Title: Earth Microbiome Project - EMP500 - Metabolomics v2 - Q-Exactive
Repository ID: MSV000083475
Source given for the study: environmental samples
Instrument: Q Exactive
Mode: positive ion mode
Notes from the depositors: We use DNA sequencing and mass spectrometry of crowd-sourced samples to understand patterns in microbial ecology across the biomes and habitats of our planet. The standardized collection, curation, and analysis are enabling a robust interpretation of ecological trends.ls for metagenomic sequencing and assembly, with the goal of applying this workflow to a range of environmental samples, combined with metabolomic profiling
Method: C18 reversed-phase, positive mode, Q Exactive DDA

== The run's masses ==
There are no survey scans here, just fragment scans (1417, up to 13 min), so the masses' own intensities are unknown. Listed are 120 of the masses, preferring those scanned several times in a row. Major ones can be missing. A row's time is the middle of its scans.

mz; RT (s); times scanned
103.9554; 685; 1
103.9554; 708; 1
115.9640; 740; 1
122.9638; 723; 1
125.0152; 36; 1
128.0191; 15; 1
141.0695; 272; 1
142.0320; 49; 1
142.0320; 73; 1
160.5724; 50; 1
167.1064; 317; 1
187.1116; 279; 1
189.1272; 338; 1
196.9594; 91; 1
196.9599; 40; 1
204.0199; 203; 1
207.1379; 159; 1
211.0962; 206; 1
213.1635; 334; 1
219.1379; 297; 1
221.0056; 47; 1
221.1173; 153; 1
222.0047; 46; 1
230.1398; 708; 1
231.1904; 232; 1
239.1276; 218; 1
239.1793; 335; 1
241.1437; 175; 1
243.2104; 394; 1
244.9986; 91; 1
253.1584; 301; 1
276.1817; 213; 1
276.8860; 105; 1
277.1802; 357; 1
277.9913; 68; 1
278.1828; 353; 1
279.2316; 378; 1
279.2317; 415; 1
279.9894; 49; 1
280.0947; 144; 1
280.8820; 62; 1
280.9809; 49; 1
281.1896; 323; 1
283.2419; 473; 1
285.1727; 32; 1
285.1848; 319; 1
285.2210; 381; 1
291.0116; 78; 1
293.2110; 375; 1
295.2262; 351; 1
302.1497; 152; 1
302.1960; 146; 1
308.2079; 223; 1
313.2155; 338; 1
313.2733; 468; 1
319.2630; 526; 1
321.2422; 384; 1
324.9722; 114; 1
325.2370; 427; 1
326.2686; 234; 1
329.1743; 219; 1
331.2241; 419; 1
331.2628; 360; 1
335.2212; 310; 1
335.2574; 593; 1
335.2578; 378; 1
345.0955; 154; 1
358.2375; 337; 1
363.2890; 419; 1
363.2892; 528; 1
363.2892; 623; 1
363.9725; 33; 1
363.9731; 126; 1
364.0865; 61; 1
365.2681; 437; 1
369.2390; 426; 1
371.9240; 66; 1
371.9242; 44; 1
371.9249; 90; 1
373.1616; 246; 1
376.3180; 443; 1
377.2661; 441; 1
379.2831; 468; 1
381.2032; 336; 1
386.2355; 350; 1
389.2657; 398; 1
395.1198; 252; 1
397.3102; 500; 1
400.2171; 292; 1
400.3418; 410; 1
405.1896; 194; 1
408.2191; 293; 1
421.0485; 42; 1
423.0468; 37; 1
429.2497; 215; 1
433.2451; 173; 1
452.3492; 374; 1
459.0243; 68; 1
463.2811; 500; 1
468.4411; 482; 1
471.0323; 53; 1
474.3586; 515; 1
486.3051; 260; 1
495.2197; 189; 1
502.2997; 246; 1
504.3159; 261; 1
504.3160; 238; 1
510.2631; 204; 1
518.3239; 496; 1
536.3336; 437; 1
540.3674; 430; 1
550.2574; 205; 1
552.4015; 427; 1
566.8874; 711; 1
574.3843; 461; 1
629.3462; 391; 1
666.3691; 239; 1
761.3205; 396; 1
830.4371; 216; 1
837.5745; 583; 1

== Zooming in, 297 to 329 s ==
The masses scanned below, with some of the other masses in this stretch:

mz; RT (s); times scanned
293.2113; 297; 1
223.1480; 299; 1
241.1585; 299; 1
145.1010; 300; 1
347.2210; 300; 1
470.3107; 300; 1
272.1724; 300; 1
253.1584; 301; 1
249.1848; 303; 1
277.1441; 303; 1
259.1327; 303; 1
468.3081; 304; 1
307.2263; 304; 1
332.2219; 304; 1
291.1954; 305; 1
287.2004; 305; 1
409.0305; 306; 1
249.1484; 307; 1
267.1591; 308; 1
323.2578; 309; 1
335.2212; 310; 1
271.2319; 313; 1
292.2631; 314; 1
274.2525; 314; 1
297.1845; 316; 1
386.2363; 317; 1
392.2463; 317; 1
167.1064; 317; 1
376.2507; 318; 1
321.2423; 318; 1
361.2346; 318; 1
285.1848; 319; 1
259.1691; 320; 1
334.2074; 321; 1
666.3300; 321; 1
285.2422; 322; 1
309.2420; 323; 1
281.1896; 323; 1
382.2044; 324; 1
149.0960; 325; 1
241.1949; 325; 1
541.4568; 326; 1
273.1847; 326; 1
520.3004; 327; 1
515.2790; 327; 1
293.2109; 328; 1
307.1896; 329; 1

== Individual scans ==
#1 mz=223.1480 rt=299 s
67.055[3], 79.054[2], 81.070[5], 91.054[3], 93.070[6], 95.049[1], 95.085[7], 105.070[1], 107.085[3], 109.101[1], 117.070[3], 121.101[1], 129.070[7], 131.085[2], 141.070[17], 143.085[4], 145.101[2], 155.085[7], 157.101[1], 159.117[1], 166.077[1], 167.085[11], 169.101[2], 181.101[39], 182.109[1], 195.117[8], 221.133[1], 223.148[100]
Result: Assigned product ions: 181.101 C14H13+, 141.070 C11H9+. Ion formula C17H19+; adduct and structure open. Confidence 0.99.

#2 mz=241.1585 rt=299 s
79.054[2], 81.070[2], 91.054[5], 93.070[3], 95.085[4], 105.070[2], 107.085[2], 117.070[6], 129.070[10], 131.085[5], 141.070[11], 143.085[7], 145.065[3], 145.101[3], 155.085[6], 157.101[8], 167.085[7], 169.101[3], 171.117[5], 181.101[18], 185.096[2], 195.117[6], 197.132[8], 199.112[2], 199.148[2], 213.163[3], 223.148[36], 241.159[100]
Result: Assigned product ions: 223.148 C17H19+, 197.132 C15H17+, 181.101 C14H13+, 157.101 C12H13+, 141.070 C11H9+, 129.070 C10H9+. Ion formula C17H21O+; adduct and structure open. Confidence 0.99.

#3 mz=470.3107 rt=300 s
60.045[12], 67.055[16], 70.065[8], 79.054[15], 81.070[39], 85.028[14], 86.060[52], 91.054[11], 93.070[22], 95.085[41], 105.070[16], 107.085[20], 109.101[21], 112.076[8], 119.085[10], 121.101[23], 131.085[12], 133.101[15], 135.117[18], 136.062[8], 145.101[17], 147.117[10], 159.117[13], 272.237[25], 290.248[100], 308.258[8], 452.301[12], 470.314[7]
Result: Peaks explained: 290.248 C19H32NO+, 95.085 C7H11+, 86.060 C4H8NO+, 81.070 C6H9+. Ion formula C25H44NO7+; adduct and structure open. Confidence 0.99.

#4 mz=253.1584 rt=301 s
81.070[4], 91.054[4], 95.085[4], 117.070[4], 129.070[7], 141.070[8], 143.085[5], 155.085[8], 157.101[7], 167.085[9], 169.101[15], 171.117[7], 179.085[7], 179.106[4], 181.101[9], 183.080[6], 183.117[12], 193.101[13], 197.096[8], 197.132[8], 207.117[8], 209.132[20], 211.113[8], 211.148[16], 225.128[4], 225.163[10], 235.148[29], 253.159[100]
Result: Ion formula C18H21O+; adduct and structure open. Confidence 0.99.

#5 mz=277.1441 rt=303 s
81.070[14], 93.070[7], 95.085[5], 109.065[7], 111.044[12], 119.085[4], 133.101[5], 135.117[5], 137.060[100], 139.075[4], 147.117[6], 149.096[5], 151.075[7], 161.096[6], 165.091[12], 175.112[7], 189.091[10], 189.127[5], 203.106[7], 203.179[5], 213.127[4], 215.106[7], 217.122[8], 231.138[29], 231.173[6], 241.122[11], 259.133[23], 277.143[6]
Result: Ion formula C16H21O4+; adduct and structure open. Confidence 0.99.

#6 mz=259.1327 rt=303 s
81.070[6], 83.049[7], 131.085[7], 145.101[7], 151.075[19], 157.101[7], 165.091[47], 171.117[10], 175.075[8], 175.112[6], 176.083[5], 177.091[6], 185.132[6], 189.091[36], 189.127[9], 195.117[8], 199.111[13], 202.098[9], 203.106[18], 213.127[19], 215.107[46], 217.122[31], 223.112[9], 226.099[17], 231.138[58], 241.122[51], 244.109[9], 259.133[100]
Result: Ion formula C16H19O3+; adduct and structure open. Confidence 1.00.

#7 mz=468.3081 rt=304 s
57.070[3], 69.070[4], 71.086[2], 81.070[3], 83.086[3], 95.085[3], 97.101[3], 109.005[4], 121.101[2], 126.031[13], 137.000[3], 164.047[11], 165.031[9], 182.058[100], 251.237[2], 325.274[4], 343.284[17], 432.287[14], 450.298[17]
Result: Ion formula C22H47NO7P+; adduct and structure open. Confidence 0.94.

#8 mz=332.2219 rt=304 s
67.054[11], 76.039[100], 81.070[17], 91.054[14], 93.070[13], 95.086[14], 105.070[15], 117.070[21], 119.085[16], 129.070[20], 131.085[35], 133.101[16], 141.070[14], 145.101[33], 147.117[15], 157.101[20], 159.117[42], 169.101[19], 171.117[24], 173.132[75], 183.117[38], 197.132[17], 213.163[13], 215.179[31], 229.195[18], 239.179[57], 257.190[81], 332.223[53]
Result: Peaks explained: 257.190 C18H25O+, 76.039 C2H6NO2+. Ion formula C20H30NO3+; adduct and structure open. Confidence 1.00.

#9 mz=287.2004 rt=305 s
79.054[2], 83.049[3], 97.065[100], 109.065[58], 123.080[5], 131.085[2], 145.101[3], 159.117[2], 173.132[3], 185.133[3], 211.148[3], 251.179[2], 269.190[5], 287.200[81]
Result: Fragment formulas: 269.190 C19H25O+, 109.065 C7H9O+, 97.065 C6H9O+. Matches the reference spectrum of 4-Androstene-3,17-dione. Formula C19H26O2, ion [M+H]+, structure C1CC2C(CCC3=CC(=O)CCC32C)C2CCC(=O)C12C.

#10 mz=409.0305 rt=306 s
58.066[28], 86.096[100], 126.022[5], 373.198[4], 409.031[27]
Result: Tentative formulas, best first: C20H13N2O4S2+, score 0.67. Top candidate: [M+H]+ of C20H12N2O4S2. Low-mass fragments fit 86.096 C5H12N+, 58.066 C3H8N+.

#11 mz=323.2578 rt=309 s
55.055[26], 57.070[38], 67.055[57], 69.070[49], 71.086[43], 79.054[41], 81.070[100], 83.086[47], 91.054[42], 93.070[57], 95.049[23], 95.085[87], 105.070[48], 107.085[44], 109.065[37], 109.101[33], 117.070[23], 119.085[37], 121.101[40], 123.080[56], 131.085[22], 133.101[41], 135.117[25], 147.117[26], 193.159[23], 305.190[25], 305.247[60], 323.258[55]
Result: C20H35O3+; most likely C20H34O3 as [M+H]+. No structure assigned. Confidence 0.70.
Candidates for C20H34O3 [M+H]+, with the chance of each: CCCCCCc1oc(CCCCCCCC(=O)O)c(C)c1C (in silico) (0.06); Imbricatolic Acid, C=C1CCC2C(C)(C(=O)O)CCCC2(C)C1CCC(C)CCO (0.05); CCCCCc1oc(CCCCCCCCC(=O)O)c(C)c1C (0.05); 7-(5-heptyl-3,4-dimethylfuran-2-yl)heptanoic acid, CCCCCCCc1oc(CCCCCCC(=O)O)c(C)c1C (0.05); something else (0.79)

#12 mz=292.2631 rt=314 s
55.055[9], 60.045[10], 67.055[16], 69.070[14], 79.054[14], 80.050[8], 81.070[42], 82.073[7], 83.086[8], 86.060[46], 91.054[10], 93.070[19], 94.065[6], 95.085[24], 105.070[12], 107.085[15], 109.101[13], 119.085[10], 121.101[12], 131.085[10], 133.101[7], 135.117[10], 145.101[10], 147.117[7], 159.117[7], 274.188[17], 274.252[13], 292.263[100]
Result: Assigned ions: 107.085 C8H11+, 95.085 C7H11+, 93.070 C7H9+, 86.060 C4H8NO+, 81.070 C6H9+, 67.055 C5H7+. Ion formula C19H34NO+; adduct and structure open. Confidence 0.92.

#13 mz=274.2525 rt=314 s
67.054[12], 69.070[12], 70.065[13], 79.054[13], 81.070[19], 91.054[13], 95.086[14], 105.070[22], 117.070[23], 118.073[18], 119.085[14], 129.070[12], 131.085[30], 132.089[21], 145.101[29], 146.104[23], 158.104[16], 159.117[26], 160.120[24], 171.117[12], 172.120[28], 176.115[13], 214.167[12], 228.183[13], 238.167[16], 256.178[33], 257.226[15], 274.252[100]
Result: Peaks explained: 159.117 C12H15+, 145.101 C11H13+, 131.085 C10H11+, 117.070 C9H9+, 105.070 C8H9+, 81.070 C6H9+. Best ion formula, uncertain: C19H32N+.

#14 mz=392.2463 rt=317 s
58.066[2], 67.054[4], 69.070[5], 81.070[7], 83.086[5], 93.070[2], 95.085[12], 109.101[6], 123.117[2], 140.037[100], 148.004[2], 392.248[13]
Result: Assigned ions: 140.037 C3H10NO3S+, 109.101 C8H13+, 95.085 C7H11+, 83.086 C6H11+, 81.070 C6H9+, 69.070 C5H9+. Best ion formula, uncertain: C19H38NO5S+. Confidence 0.59.

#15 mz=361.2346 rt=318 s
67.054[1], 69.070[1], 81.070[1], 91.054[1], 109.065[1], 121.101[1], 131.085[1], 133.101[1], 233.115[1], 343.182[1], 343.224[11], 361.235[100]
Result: Peaks explained: 343.224 C20H32NaO3+, 233.115 C12H18NaO3+, 81.070 C6H9+, 67.054 C5H7+. C20H34NaO4+; most likely C20H34O4 as [M+Na]+. No structure assigned. Confidence 0.91.

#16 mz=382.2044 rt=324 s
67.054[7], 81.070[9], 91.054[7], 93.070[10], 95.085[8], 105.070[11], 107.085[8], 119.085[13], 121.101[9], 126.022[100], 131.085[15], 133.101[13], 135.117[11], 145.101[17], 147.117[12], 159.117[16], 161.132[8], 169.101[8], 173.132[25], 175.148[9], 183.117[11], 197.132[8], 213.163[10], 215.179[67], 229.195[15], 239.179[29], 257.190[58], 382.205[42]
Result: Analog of FA 20:5 amide of taurine; mass difference -28.0313, -C2H4. Formula C20H31NO4S, [M+H]+. Probably C2H4 fewer (chain two carbons shorter); the site is not known. The link is tentative.

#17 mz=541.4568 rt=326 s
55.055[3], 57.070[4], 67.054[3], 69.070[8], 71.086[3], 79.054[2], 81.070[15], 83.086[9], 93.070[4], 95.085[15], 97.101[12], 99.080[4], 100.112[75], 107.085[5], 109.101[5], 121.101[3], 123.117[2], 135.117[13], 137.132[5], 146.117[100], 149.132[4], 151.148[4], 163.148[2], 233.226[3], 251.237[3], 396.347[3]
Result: Tentative formulas, best first: C31H61N2O5+, score 0.86. Low-mass fragments fit 146.117 C7H16NO2+, 135.117 C10H15+, 100.112 C6H14N+, 95.085 C7H11+, 81.070 C6H9+.

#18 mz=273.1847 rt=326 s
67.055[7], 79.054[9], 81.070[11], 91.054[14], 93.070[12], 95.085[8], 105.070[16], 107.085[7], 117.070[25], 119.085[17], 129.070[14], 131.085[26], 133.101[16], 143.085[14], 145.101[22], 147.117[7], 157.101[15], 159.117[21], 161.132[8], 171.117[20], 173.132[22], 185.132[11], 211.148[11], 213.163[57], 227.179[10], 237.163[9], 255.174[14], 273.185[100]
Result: Tentatively the lipid FA 18:5;O (C18H26O3, [M+H-H2O]+). Confidence 0.52.

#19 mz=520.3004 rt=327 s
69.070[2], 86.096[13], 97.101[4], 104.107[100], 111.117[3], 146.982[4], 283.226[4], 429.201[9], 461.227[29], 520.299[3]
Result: C23H48NNaO8P+; most likely C23H48NO8P as [M+Na]+. No structure assigned. Confidence 0.93.

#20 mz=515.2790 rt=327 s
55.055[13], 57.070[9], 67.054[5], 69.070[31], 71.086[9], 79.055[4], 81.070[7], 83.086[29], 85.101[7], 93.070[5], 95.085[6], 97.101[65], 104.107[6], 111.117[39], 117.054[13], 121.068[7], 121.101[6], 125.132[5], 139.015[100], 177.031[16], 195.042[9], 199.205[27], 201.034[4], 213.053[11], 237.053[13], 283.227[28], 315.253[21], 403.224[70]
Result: Low-mass fragments fit 111.117 C8H15+, 97.101 C7H13+, 83.086 C6H11+, 69.070 C5H9+, 55.055 C4H7+.

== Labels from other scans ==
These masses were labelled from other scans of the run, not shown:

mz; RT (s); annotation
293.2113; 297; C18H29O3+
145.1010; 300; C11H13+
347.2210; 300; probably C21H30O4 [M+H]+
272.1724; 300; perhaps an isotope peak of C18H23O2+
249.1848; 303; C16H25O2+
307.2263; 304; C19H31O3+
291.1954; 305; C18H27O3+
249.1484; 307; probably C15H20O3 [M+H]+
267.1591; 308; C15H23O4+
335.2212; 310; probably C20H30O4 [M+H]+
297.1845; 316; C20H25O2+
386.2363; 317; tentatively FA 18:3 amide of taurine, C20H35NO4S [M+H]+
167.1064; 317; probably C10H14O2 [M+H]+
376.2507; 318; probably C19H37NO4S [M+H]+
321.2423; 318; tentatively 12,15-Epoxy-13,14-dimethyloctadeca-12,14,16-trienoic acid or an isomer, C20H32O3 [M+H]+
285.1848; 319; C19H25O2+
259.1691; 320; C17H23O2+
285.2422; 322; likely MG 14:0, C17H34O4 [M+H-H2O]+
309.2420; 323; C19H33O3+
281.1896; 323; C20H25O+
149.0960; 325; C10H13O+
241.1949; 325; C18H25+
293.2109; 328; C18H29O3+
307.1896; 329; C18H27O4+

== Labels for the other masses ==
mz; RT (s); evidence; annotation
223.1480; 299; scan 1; C17H19+
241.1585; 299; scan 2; C17H21O+
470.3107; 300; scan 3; C25H44NO7+
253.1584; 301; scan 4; C18H21O+
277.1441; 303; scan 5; C16H21O4+
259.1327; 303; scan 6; C16H19O3+
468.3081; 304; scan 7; C22H47NO7P+
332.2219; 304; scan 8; C20H30NO3+
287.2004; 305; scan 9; putatively 4-Androstene-3,17-dione, C19H26O2 [M+H]+
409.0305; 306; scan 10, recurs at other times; unassigned (perhaps background, or a peak's tail)
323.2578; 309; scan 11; probably C20H34O3 [M+H]+
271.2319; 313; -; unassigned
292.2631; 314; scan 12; C19H34NO+
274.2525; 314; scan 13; tentatively C19H32N+
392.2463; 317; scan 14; tentatively C19H38NO5S+
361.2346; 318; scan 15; probably C20H34O4 [M+Na]+
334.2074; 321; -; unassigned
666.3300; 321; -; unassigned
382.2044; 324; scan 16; probably C20H31NO4S [M+H]+
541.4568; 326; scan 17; unassigned
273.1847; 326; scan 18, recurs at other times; tentatively FA 18:5;O, C18H26O3 [M+H-H2O]+ (perhaps background, or a peak's tail)
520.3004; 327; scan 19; probably C23H48NO8P [M+Na]+
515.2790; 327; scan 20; unassigned